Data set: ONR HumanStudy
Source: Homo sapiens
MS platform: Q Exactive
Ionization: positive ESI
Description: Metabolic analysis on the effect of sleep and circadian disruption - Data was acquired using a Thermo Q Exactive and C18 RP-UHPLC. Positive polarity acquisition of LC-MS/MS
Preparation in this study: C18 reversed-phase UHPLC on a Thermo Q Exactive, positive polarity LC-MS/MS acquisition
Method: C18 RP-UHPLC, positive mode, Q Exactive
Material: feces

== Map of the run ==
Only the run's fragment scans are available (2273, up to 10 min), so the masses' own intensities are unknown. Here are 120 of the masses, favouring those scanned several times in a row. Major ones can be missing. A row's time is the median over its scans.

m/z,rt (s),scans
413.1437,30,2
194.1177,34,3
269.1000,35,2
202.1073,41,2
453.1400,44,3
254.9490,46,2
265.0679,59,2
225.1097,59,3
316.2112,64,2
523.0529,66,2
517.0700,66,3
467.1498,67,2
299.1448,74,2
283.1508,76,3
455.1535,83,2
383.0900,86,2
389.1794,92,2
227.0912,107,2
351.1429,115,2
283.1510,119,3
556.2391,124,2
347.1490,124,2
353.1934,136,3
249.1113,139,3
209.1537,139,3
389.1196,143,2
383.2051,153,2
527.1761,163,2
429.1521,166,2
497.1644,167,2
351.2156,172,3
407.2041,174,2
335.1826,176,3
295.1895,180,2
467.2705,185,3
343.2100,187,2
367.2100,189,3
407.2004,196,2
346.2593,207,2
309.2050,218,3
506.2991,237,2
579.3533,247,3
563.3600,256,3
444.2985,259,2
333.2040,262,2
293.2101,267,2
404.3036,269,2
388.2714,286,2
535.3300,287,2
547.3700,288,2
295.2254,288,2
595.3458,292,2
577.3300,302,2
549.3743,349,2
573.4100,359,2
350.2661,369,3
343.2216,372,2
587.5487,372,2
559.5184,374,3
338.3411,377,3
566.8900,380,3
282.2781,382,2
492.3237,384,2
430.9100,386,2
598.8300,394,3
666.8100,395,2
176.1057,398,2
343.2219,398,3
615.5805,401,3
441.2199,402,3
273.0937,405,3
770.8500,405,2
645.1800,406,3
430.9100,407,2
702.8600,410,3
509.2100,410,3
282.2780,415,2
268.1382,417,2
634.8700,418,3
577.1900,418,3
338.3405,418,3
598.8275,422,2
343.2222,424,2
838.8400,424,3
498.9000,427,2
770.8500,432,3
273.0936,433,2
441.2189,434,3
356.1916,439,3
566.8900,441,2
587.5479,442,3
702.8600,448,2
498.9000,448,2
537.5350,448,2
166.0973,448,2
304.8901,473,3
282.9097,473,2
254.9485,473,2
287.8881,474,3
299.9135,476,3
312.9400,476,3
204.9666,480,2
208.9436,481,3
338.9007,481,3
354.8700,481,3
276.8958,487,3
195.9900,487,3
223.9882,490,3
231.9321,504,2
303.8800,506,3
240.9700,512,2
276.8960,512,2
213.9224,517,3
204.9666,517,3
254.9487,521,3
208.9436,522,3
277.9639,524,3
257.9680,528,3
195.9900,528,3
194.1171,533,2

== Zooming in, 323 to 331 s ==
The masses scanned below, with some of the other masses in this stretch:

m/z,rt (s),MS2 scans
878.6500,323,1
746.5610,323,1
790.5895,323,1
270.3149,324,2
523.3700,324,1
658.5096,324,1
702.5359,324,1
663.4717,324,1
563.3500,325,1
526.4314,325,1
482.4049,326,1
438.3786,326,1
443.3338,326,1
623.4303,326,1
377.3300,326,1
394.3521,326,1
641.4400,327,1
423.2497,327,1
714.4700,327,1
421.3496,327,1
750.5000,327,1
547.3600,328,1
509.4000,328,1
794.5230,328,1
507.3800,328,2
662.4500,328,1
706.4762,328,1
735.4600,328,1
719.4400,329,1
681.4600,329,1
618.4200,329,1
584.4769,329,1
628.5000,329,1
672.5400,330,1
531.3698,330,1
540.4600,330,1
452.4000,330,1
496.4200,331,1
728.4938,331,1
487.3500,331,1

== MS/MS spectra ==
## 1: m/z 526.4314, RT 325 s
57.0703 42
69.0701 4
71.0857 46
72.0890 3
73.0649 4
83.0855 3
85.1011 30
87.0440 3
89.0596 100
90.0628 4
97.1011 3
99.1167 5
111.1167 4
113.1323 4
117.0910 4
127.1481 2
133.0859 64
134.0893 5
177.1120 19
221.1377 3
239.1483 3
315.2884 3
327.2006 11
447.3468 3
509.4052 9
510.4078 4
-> [M+NH4]+ of C27H56O8; a weak lead is CCCCCCCCCCCCCOCCOCCOCCOCCOCCOCCOCCO or something close to it.
Fragment ions: m/z 509.4052 C27H57O8+ | m/z 327.2006 C14H31O8+ | m/z 113.1323 C8H17+ | m/z 99.1167 C7H15+ | m/z 85.1011 C6H13+ | m/z 71.0857 C5H11+ | m/z 69.0701 C5H9+ | m/z 57.0703 C4H9+

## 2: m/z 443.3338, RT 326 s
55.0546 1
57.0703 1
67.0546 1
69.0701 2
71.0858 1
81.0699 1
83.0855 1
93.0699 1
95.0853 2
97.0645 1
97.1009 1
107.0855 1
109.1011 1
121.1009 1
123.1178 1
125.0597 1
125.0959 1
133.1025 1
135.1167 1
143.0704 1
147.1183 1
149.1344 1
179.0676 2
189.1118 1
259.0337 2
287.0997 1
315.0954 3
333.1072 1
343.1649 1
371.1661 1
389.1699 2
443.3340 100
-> Tentative composition C23H48NaO6+. This ion alone may not settle the call.
Fragment ions: m/z 443.3340 C23H48NaO6+ (precursor) | m/z 189.1118 C9H17O4+ | m/z 147.1183 C11H15+ | m/z 143.0704 C7H11O3+ | m/z 135.1167 C10H15+ | m/z 133.1025 C10H13+ | m/z 125.0597 C7H9O2+ | m/z 123.1178 C9H15+ | m/z 121.1009 C9H13+ | m/z 109.1011 C8H13+ | m/z 107.0855 C8H11+ | m/z 97.1009 C7H13+ | m/z 97.0645 C6H9O+ | m/z 95.0853 C7H11+ | m/z 93.0699 C7H9+ | m/z 83.0855 C6H11+ | m/z 81.0699 C6H9+ | m/z 71.0858 C5H11+ | m/z 69.0701 C5H9+ | m/z 67.0546 C5H7+ | m/z 57.0703 C4H9+ | m/z 55.0546 C4H7+

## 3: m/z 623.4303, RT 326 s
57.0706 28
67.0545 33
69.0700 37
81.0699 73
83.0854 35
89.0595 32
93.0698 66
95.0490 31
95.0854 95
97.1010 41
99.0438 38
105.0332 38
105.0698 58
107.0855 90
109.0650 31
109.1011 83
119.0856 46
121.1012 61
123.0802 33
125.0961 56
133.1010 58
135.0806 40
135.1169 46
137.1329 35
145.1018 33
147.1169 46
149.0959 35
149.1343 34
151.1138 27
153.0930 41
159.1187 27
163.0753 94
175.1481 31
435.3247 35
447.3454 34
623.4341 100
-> Ranked ion formulas (unconfirmed): C39H59O6+ 0.15. Fragments with one fitting formula: 147.1169 C11H15+, 145.1018 C11H13+, 137.1329 C10H17+, 135.1169 C10H15+, 121.1012 C9H13+, 119.0856 C9H11+, 107.0855 C8H11+, 105.0698 C8H9+, 97.1010 C7H13+, 93.0698 C7H9+, 89.0595 C4H9O2+, 83.0854 C6H11+, 81.0699 C6H9+, 69.0700 C5H9+, 67.0545 C5H7+, 57.0706 C4H9+.

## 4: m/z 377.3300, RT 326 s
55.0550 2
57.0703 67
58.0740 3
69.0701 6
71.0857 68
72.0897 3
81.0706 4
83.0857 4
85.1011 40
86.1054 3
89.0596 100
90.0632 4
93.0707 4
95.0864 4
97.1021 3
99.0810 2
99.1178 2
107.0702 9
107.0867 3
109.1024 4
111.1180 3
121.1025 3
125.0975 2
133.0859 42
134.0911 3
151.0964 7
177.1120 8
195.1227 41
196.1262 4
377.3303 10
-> Ion C21H45O5+, likely [M+H]+ of C21H44O5; structure open.
Candidates for C21H44O5 [M+H]+, with the chance of each: 2-[2-[2-(2-tridecoxyethoxy)ethoxy]ethoxy]ethanol, CCCCCCCCCCCCCOCCOCCOCCOCCO: 0.44 | other: 0.56
Fragment ions: m/z 377.3303 C21H45O5+ (precursor) | m/z 195.1227 C8H19O5+ | m/z 151.0964 C6H15O4+ | m/z 107.0702 C4H11O3+ | m/z 85.1011 C6H13+ | m/z 83.0857 C6H11+ | m/z 71.0857 C5H11+ | m/z 69.0701 C5H9+ | m/z 57.0703 C4H9+

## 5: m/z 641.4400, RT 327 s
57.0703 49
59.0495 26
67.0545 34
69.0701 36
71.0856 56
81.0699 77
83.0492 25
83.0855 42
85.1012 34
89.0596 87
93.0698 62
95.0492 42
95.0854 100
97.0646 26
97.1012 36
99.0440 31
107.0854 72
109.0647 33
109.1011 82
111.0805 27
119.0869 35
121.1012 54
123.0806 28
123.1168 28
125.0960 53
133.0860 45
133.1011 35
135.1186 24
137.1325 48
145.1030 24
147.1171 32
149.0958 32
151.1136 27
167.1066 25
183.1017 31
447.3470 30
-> Fragments with one fitting formula: 147.1171 C11H15+, 137.1325 C10H17+, 123.1168 C9H15+, 121.1012 C9H13+, 109.1011 C8H13+, 97.1012 C7H13+, 95.0854 C7H11+, 93.0698 C7H9+, 89.0596 C4H9O2+, 85.1012 C6H13+, 83.0855 C6H11+, 81.0699 C6H9+, 71.0856 C5H11+, 69.0701 C5H9+, 67.0545 C5H7+, 59.0495 C3H7O+, 57.0703 C4H9+.

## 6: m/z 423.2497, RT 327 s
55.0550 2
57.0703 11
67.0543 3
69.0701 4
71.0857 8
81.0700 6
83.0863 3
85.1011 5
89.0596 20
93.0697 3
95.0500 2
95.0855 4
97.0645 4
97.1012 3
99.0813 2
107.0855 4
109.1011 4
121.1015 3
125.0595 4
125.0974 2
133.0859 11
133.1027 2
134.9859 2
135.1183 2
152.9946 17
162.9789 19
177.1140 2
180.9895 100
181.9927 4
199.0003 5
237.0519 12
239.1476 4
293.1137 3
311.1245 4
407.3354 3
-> [M+H]+ of C20H39O7P; best candidate, uncertain: dibutyl 2-dibutoxyphosphorylbutanedioate, CCCCOC(=O)CC(C(=O)OCCCC)P(=O)(OCCCC)OCCCC.
Candidates for C20H39O7P [M+H]+, with the chance of each: dibutyl 2-dibutoxyphosphorylbutanedioate, CCCCOC(=O)CC(C(=O)OCCCC)P(=O)(OCCCC)OCCCC: 0.51 | other: 0.49
Fragment ions: m/z 237.0519 C8H14O6P+ | m/z 199.0003 C4H8O7P+ | m/z 180.9895 C4H6O6P+ | m/z 162.9789 C4H4O5P+ | m/z 152.9946 C3H6O5P+ | m/z 133.0859 C6H13O3+ | m/z 97.0645 C6H9O+ | m/z 95.0855 C7H11+ | m/z 89.0596 C4H9O2+ | m/z 85.1011 C6H13+ | m/z 81.0700 C6H9+ | m/z 71.0857 C5H11+ | m/z 69.0701 C5H9+ | m/z 57.0703 C4H9+

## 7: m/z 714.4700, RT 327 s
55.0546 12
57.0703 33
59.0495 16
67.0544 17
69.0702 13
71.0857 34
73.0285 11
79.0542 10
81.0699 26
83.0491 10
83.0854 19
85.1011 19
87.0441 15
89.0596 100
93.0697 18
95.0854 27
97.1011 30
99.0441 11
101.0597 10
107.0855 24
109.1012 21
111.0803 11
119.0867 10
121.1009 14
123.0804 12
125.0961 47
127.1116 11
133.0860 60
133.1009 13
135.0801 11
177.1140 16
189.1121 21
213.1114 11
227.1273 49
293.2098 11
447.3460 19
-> Ranked ion formulas (unconfirmed): C38H69NO9P+ 0.13. Fragments with one fitting formula: 109.1012 C8H13+, 107.0855 C8H11+, 97.1011 C7H13+, 95.0854 C7H11+, 89.0596 C4H9O2+, 87.0441 C4H7O2+, 85.1011 C6H13+, 83.0854 C6H11+, 81.0699 C6H9+, 79.0542 C6H7+, 73.0285 C3H5O2+, 71.0857 C5H11+, 69.0702 C5H9+, 67.0544 C5H7+, 59.0495 C3H7O+, 57.0703 C4H9+, 55.0546 C4H7+.

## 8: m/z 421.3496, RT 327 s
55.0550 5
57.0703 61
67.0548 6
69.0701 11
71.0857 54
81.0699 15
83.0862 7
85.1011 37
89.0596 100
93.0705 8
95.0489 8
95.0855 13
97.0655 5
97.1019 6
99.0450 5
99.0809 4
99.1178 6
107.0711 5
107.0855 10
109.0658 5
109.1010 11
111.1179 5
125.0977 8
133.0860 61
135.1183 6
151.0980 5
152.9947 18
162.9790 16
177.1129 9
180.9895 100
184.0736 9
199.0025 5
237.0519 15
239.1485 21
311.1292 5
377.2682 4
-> Ion C23H49O6+, likely [M+H]+ of C23H48O6; structure open.
Fragment ions: m/z 239.1485 C10H23O6+ | m/z 135.1183 C10H15+ | m/z 111.1179 C8H15+ | m/z 109.1010 C8H13+ | m/z 109.0658 C7H9O+ | m/z 107.0855 C8H11+ | m/z 107.0711 C4H11O3+ | m/z 99.1178 C7H15+ | m/z 99.0809 C6H11O+ | m/z 99.0450 C5H7O2+ | m/z 97.1019 C7H13+ | m/z 97.0655 C6H9O+ | m/z 95.0855 C7H11+ | m/z 95.0489 C6H7O+ | m/z 93.0705 C7H9+ | m/z 85.1011 C6H13+ | m/z 83.0862 C6H11+ | m/z 81.0699 C6H9+ | m/z 71.0857 C5H11+ | m/z 69.0701 C5H9+ | m/z 67.0548 C5H7+ | m/z 57.0703 C4H9+ | m/z 55.0550 C4H7+

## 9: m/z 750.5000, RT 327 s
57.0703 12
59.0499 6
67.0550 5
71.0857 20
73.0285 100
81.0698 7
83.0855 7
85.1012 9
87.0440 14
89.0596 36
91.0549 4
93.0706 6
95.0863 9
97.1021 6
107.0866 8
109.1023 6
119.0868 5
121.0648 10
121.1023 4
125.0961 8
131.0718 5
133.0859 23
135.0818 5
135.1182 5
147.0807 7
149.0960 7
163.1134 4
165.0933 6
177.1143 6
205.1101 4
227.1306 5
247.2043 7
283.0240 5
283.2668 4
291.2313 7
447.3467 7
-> Ion C38H72NO13+, likely [M+NH4]+ of C38H68O13; structure open.
Candidates for C38H68O13 [M+NH4]+, with the chance of each: CCCCCCCCCc1ccc(OCCOCCOCCOCCOCCOCCOCCOCCOCCOCCOCCC(=O)O)cc1: 0.13 | CCCCCCCCCc1ccc(OCCOCCOCCOCCOCCOCCOCCOCCOCCOCCOCC(=O)OC)cc1: 0.10 | CCCCCCCCCc1ccc(OCCOCCOCCOCCOCCOCCOCCOCCOCCOCCOCCOC=O)cc1 (in silico): 0.10 | other: 0.67
Fragment ions: m/z 291.2313 C19H31O2+ | m/z 247.2043 C17H27O+ | m/z 149.0960 C10H13O+ | m/z 147.0807 C10H11O+ | m/z 135.1182 C10H15+ | m/z 135.0818 C9H11O+ | m/z 133.0859 C6H13O3+ | m/z 131.0718 C6H11O3+ | m/z 121.1023 C9H13+ | m/z 121.0648 C8H9O+ | m/z 119.0868 C9H11+ | m/z 109.1023 C8H13+ | m/z 107.0866 C8H11+ | m/z 97.1021 C7H13+ | m/z 95.0863 C7H11+ | m/z 93.0706 C7H9+ | m/z 91.0549 C7H7+ | m/z 89.0596 C4H9O2+ | m/z 87.0440 C4H7O2+ | m/z 85.1012 C6H13+ | m/z 83.0855 C6H11+ | m/z 81.0698 C6H9+ | m/z 73.0285 C3H5O2+ | m/z 71.0857 C5H11+ | m/z 67.0550 C5H7+ | m/z 59.0499 C3H7O+ | m/z 57.0703 C4H9+

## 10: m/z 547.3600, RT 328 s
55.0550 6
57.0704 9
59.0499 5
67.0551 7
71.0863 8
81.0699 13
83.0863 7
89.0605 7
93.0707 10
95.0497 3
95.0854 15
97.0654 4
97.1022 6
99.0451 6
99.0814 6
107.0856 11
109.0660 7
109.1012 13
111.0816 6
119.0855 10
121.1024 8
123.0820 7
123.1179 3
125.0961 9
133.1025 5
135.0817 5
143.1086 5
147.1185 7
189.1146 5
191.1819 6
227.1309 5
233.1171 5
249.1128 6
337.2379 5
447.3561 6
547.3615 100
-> Appears at about the same time as scan 1, and the two masses fit one molecule, C27H56O8, as [M+NH4]+ there and [M+K]+ here. From this scan alone: Ion C30H52NaO7+, likely [M+Na]+ of C30H52O7; structure open. A better scan would help confirm this.
Fragment ions: m/z 547.3615 C30H52NaO7+ (precursor) | m/z 249.1128 C14H17O4+ | m/z 233.1171 C14H17O3+ | m/z 135.0817 C9H11O+ | m/z 133.1025 C10H13+ | m/z 123.1179 C9H15+ | m/z 121.1024 C9H13+ | m/z 119.0855 C9H11+ | m/z 111.0816 C7H11O+ | m/z 109.1012 C8H13+ | m/z 109.0660 C7H9O+ | m/z 107.0856 C8H11+ | m/z 99.0814 C6H11O+ | m/z 99.0451 C5H7O2+ | m/z 97.1022 C7H13+ | m/z 97.0654 C6H9O+ | m/z 95.0854 C7H11+ | m/z 95.0497 C6H7O+ | m/z 93.0707 C7H9+ | m/z 83.0863 C6H11+ | m/z 81.0699 C6H9+ | m/z 71.0863 C5H11+ | m/z 67.0551 C5H7+ | m/z 59.0499 C3H7O+ | m/z 57.0704 C4H9+ | m/z 55.0550 C4H7+

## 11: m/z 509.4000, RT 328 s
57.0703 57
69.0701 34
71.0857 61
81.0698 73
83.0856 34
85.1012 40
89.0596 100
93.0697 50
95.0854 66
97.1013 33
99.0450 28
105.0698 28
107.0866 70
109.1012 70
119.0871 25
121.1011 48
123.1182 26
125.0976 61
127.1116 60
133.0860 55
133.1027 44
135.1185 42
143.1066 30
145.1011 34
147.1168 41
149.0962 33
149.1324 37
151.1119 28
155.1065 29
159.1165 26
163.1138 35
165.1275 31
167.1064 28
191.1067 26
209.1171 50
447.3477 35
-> Tentative composition C27H57O8+. This ion alone may not settle the call.
Fragment ions: m/z 209.1171 C12H17O3+ | m/z 191.1067 C12H15O2+ | m/z 167.1064 C10H15O2+ | m/z 165.1275 C11H17O+ | m/z 159.1165 C12H15+ | m/z 155.1065 C9H15O2+ | m/z 151.1119 C10H15O+ | m/z 149.1324 C11H17+ | m/z 149.0962 C10H13O+ | m/z 147.1168 C11H15+ | m/z 145.1011 C11H13+ | m/z 143.1066 C8H15O2+ | m/z 127.1116 C8H15O+ | m/z 123.1182 C9H15+ | m/z 121.1011 C9H13+ | m/z 109.1012 C8H13+ | m/z 107.0866 C8H11+ | m/z 105.0698 C8H9+ | m/z 99.0450 C5H7O2+ | m/z 97.1013 C7H13+ | m/z 95.0854 C7H11+ | m/z 93.0697 C7H9+ | m/z 85.1012 C6H13+ | m/z 83.0856 C6H11+ | m/z 81.0698 C6H9+ | m/z 71.0857 C5H11+ | m/z 69.0701 C5H9+ | m/z 57.0703 C4H9+

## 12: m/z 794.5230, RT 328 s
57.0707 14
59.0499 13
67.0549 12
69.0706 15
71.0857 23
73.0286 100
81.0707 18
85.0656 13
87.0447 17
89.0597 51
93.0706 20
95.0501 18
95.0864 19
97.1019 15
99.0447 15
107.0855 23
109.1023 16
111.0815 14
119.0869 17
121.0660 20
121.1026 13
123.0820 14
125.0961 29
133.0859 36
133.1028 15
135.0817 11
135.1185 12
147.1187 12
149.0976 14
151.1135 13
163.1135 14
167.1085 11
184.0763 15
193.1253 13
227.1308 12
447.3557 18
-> Ion C40H76NO14+, likely [M+NH4]+ of C40H72O14; structure open. A better scan would help confirm this.
Candidates for C40H72O14 [M+NH4]+, with the chance of each: CCCCCCCCCc1ccc(OCCOCCOCCOCCOCCOCCOCCOCCOCCOCCOCCOCC(=O)OC)cc1: 0.08 | CCCCCCCCCc1ccc(OCCOCCOCCOCCOCCOCCOCCOCCOCCOCCOCCOCCC(=O)O)cc1: 0.07 | CCCCCCCCCc1ccc(OCCOCCOCCOCCOCCOCCOCCOCCOCCOCCOCCOCCOC=O)cc1 (in silico): 0.05 | other: 0.80
Fragment ions: m/z 184.0763 C12H10NO+ | m/z 135.0817 C9H11O+ | m/z 133.0859 C6H13O3+ | m/z 121.1026 C9H13+ | m/z 121.0660 C8H9O+ | m/z 119.0869 C9H11+ | m/z 111.0815 C7H11O+ | m/z 109.1023 C8H13+ | m/z 107.0855 C8H11+ | m/z 99.0447 C5H7O2+ | m/z 97.1019 C7H13+ | m/z 95.0864 C7H11+ | m/z 95.0501 C6H7O+ | m/z 93.0706 C7H9+ | m/z 89.0597 C4H9O2+ | m/z 87.0447 C4H7O2+ | m/z 85.0656 C5H9O+ | m/z 81.0707 C6H9+ | m/z 73.0286 C3H5O2+ | m/z 71.0857 C5H11+ | m/z 69.0706 C5H9+ | m/z 67.0549 C5H7+ | m/z 59.0499 C3H7O+ | m/z 57.0707 C4H9+

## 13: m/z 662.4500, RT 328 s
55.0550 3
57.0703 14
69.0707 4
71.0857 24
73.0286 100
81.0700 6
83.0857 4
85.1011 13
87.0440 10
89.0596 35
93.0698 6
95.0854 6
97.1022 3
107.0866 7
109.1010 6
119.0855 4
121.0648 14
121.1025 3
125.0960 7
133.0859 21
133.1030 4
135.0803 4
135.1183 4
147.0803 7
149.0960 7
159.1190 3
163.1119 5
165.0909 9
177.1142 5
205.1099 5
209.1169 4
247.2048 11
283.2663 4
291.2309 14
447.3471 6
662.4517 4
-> Ion C34H64NO11+, likely [M+NH4]+ of C34H60O11; structure open. Class: Benzene and substituted derivatives.
Candidates for C34H60O11 [M+NH4]+, with the chance of each: CCCCCCCCCc1ccc(OCCOCCOCCOCCOCCOCCOCCOCCOCCOC=O)cc1 (in silico): 0.14 | CCCCCCCCCc1ccc(OCCOCCOCCOCCOCCOCCOCCOCCOCCC(=O)O)cc1: 0.13 | CCCCCCCCCc1ccc(OCCOCCOCCOCCOCCOCCOCCOCCOCC(=O)OC)cc1: 0.05 | other: 0.68
Fragment ions: m/z 662.4517 C34H64NO11+ (precursor) | m/z 291.2309 C19H31O2+ | m/z 247.2048 C17H27O+ | m/z 209.1169 C12H17O3+ | m/z 165.0909 C10H13O2+ | m/z 163.1119 C11H15O+ | m/z 149.0960 C10H13O+ | m/z 147.0803 C10H11O+ | m/z 135.0803 C9H11O+ | m/z 133.0859 C6H13O3+ | m/z 121.0648 C8H9O+ | m/z 119.0855 C9H11+ | m/z 109.1010 C8H13+ | m/z 107.0866 C8H11+ | m/z 95.0854 C7H11+ | m/z 93.0698 C7H9+ | m/z 89.0596 C4H9O2+ | m/z 87.0440 C4H7O2+ | m/z 85.1011 C6H13+ | m/z 83.0857 C6H11+ | m/z 81.0700 C6H9+ | m/z 73.0286 C3H5O2+ | m/z 71.0857 C5H11+ | m/z 57.0703 C4H9+

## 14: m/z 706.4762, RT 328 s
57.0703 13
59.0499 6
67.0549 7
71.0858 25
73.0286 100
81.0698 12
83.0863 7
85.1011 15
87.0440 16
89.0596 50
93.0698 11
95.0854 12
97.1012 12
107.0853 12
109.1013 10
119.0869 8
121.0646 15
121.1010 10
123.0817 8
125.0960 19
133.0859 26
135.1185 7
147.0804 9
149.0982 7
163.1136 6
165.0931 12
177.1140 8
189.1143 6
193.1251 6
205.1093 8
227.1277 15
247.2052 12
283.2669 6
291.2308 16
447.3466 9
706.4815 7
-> Ion C36H68NO12+, likely [M+NH4]+ of C36H64O12; structure open.
Candidates for C36H64O12 [M+NH4]+, with the chance of each: CCCCCCCCCc1ccc(OCCOCCOCCOCCOCCOCCOCCOCCOCCOCCOC=O)cc1 (in silico): 0.15 | CCCCCCCCCc1ccc(OCCOCCOCCOCCOCCOCCOCCOCCOCCOCC(=O)OC)cc1: 0.08 | CCCCCCCCCc1ccc(OCCOCCOCCOCCOCCOCCOCCOCCOCCOCCC(=O)O)cc1: 0.07 | other: 0.70
Fragment ions: m/z 706.4815 C36H68NO12+ (precursor) | m/z 291.2308 C19H31O2+ | m/z 247.2052 C17H27O+ | m/z 227.1277 C12H19O4+ | m/z 147.0804 C10H11O+ | m/z 133.0859 C6H13O3+ | m/z 123.0817 C8H11O+ | m/z 121.1010 C9H13+ | m/z 121.0646 C8H9O+ | m/z 119.0869 C9H11+ | m/z 109.1013 C8H13+ | m/z 107.0853 C8H11+ | m/z 97.1012 C7H13+ | m/z 95.0854 C7H11+ | m/z 93.0698 C7H9+ | m/z 89.0596 C4H9O2+ | m/z 87.0440 C4H7O2+ | m/z 85.1011 C6H13+ | m/z 83.0863 C6H11+ | m/z 81.0698 C6H9+ | m/z 73.0286 C3H5O2+ | m/z 71.0858 C5H11+ | m/z 67.0549 C5H7+ | m/z 59.0499 C3H7O+ | m/z 57.0703 C4H9+

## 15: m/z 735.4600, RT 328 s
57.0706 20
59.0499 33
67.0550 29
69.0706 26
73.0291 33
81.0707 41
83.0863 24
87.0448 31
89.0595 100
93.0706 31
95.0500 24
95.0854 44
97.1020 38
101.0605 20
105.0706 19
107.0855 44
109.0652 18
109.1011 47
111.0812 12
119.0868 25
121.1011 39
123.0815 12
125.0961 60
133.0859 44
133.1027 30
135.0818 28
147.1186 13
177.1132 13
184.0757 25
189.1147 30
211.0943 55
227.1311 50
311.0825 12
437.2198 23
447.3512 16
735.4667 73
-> Tentative composition C39H68NaO11+.
Fragment ions: m/z 735.4667 C39H68NaO11+ (precursor) | m/z 437.2198 C23H33O8+ | m/z 211.0943 C9H16NaO4+ | m/z 135.0818 C9H11O+ | m/z 123.0815 C8H11O+ | m/z 121.1011 C9H13+ | m/z 119.0868 C9H11+ | m/z 111.0812 C7H11O+ | m/z 109.1011 C8H13+ | m/z 109.0652 C7H9O+ | m/z 107.0855 C8H11+ | m/z 105.0706 C8H9+ | m/z 101.0605 C5H9O2+ | m/z 97.1020 C7H13+ | m/z 95.0854 C7H11+ | m/z 95.0500 C6H7O+ | m/z 93.0706 C7H9+ | m/z 87.0448 C4H7O2+ | m/z 83.0863 C6H11+ | m/z 81.0707 C6H9+ | m/z 73.0291 C3H5O2+ | m/z 69.0706 C5H9+ | m/z 67.0550 C5H7+ | m/z 59.0499 C3H7O+ | m/z 57.0706 C4H9+

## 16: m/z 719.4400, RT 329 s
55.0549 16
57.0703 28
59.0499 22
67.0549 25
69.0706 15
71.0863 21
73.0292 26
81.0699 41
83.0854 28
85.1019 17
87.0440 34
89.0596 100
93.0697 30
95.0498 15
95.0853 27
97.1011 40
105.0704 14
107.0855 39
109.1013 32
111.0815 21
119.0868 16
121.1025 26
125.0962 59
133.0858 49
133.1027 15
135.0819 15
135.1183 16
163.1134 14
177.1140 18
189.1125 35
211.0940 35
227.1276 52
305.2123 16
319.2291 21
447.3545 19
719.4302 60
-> Fragments with one fitting formula: 135.1183 C10H15+, 121.1025 C9H13+, 111.0815 C7H11O+, 109.1013 C8H13+, 107.0855 C8H11+, 105.0704 C8H9+, 97.1011 C7H13+, 89.0596 C4H9O2+, 87.0440 C4H7O2+, 85.1019 C6H13+, 83.0854 C6H11+, 81.0699 C6H9+, 73.0292 C3H5O2+, 71.0863 C5H11+, 69.0706 C5H9+, 67.0549 C5H7+, 59.0499 C3H7O+, 57.0703 C4H9+, 55.0549 C4H7+.

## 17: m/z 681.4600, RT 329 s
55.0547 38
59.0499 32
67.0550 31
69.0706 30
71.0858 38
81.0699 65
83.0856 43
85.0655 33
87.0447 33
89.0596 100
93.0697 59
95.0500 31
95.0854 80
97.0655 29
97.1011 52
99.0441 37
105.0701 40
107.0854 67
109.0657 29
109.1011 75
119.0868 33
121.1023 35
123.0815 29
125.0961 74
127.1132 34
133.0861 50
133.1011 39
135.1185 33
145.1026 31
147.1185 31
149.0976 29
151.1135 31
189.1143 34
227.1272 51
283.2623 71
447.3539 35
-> Ranked ion formulas (unconfirmed): C38H65O10+ 0.08. Fragments with one fitting formula: 133.1011 C10H13+, 127.1132 C8H15O+, 123.0815 C8H11O+, 121.1023 C9H13+, 109.1011 C8H13+, 107.0854 C8H11+, 105.0701 C8H9+, 97.1011 C7H13+, 89.0596 C4H9O2+, 87.0447 C4H7O2+, 83.0856 C6H11+, 81.0699 C6H9+, 71.0858 C5H11+, 69.0706 C5H9+, 67.0550 C5H7+, 59.0499 C3H7O+, 55.0547 C4H7+.

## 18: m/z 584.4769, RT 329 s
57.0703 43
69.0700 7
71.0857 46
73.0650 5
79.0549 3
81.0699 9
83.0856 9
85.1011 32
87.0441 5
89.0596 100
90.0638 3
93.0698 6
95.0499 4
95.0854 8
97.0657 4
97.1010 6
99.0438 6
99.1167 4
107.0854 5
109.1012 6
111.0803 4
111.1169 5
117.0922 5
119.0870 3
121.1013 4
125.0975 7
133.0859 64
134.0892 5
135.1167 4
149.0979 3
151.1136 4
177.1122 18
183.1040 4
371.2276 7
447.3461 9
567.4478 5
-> [M+NH4]+ of C30H62O9; a weak lead is CCCCCCCCCCCCCCOCCOCCOCCOCCOCCOCCOCCOCCO or something close to it.
Candidates for C30H62O9 [M+NH4]+, with the chance of each: CCCCCCCCCCCCCCOCCOCCOCCOCCOCCOCCOCCOCCO: 0.38 | other: 0.62
Fragment ions: m/z 567.4478 C30H63O9+ | m/z 371.2276 C16H35O9+ | m/z 177.1122 C8H17O4+ | m/z 133.0859 C6H13O3+ | m/z 121.1013 C9H13+ | m/z 117.0922 C6H13O2+ | m/z 111.1169 C8H15+ | m/z 109.1012 C8H13+ | m/z 107.0854 C8H11+ | m/z 99.1167 C7H15+ | m/z 99.0438 C5H7O2+ | m/z 97.1010 C7H13+ | m/z 95.0854 C7H11+ | m/z 95.0499 C6H7O+ | m/z 93.0698 C7H9+ | m/z 89.0596 C4H9O2+ | m/z 87.0441 C4H7O2+ | m/z 85.1011 C6H13+ | m/z 83.0856 C6H11+ | m/z 81.0699 C6H9+ | m/z 73.0650 C4H9O+ | m/z 71.0857 C5H11+ | m/z 69.0700 C5H9+ | m/z 57.0703 C4H9+

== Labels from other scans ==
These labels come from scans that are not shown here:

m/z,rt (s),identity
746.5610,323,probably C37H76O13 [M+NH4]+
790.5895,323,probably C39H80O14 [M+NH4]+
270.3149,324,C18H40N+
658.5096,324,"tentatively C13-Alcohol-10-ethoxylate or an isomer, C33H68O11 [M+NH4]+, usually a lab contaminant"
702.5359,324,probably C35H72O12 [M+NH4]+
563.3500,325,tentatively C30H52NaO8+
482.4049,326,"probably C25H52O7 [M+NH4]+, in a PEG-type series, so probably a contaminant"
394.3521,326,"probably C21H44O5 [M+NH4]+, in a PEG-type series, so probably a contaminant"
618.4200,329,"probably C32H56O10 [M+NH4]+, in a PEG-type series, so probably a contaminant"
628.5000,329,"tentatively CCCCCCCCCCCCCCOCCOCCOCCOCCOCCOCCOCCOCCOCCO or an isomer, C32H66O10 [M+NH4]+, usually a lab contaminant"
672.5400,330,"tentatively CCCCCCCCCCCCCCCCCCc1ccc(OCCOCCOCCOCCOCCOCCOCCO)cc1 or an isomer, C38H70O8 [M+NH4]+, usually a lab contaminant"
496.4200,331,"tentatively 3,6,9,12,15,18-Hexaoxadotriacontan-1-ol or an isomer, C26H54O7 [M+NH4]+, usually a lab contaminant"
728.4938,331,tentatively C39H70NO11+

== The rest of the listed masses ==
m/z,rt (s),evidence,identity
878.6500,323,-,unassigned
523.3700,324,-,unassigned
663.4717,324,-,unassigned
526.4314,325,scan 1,"tentatively CCCCCCCCCCCCCOCCOCCOCCOCCOCCOCCOCCO or an isomer, C27H56O8 [M+NH4]+, usually a lab contaminant"
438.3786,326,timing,probably [M+NH4]+ of the molecule that gives 421.3496 (C23H48O6)
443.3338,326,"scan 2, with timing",probably [M+Na]+ of the molecule that gives 421.3496 (C23H48O6)
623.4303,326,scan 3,unassigned
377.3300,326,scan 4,probably C21H44O5 [M+H]+
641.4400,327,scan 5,unassigned
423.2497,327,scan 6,"tentatively dibutyl 2-dibutoxyphosphorylbutanedioate, C20H39O7P [M+H]+, usually a lab contaminant"
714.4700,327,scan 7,unassigned
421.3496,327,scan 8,probably C23H48O6 [M+H]+
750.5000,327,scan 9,"probably C38H68O13 [M+NH4]+, in a PEG-type series, so probably a contaminant"
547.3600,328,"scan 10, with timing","probably C30H52O7 [M+Na]+, though it may just be [M+K]+ of the molecule that gives 526.4314 (tentatively CCCCCCCCCCCCCOCCOCCOCCOCCOCCOCCOCCO or an isomer), usually a lab contaminant"
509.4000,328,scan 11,tentatively C27H57O8+
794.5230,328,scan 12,"probably C40H72O14 [M+NH4]+, in a PEG-type series, so probably a contaminant"
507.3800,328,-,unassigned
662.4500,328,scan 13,"probably C34H60O11 [M+NH4]+, in a PEG-type series, so probably a contaminant"
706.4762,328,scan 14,"probably C36H64O12 [M+NH4]+, in a PEG-type series, so probably a contaminant"
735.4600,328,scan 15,tentatively C39H68NaO11+
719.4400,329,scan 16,unassigned
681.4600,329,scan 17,unassigned
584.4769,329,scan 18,"tentatively CCCCCCCCCCCCCCOCCOCCOCCOCCOCCOCCOCCOCCO or an isomer, C30H62O9 [M+NH4]+, usually a lab contaminant"
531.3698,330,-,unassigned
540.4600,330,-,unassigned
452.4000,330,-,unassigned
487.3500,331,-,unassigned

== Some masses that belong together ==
- At 327 s, 3 masses probably come from one molecule, C23H48O6: 421.3496 [M+H]+, 443.3338 [M+Na]+ and 438.3786 [M+NH4]+.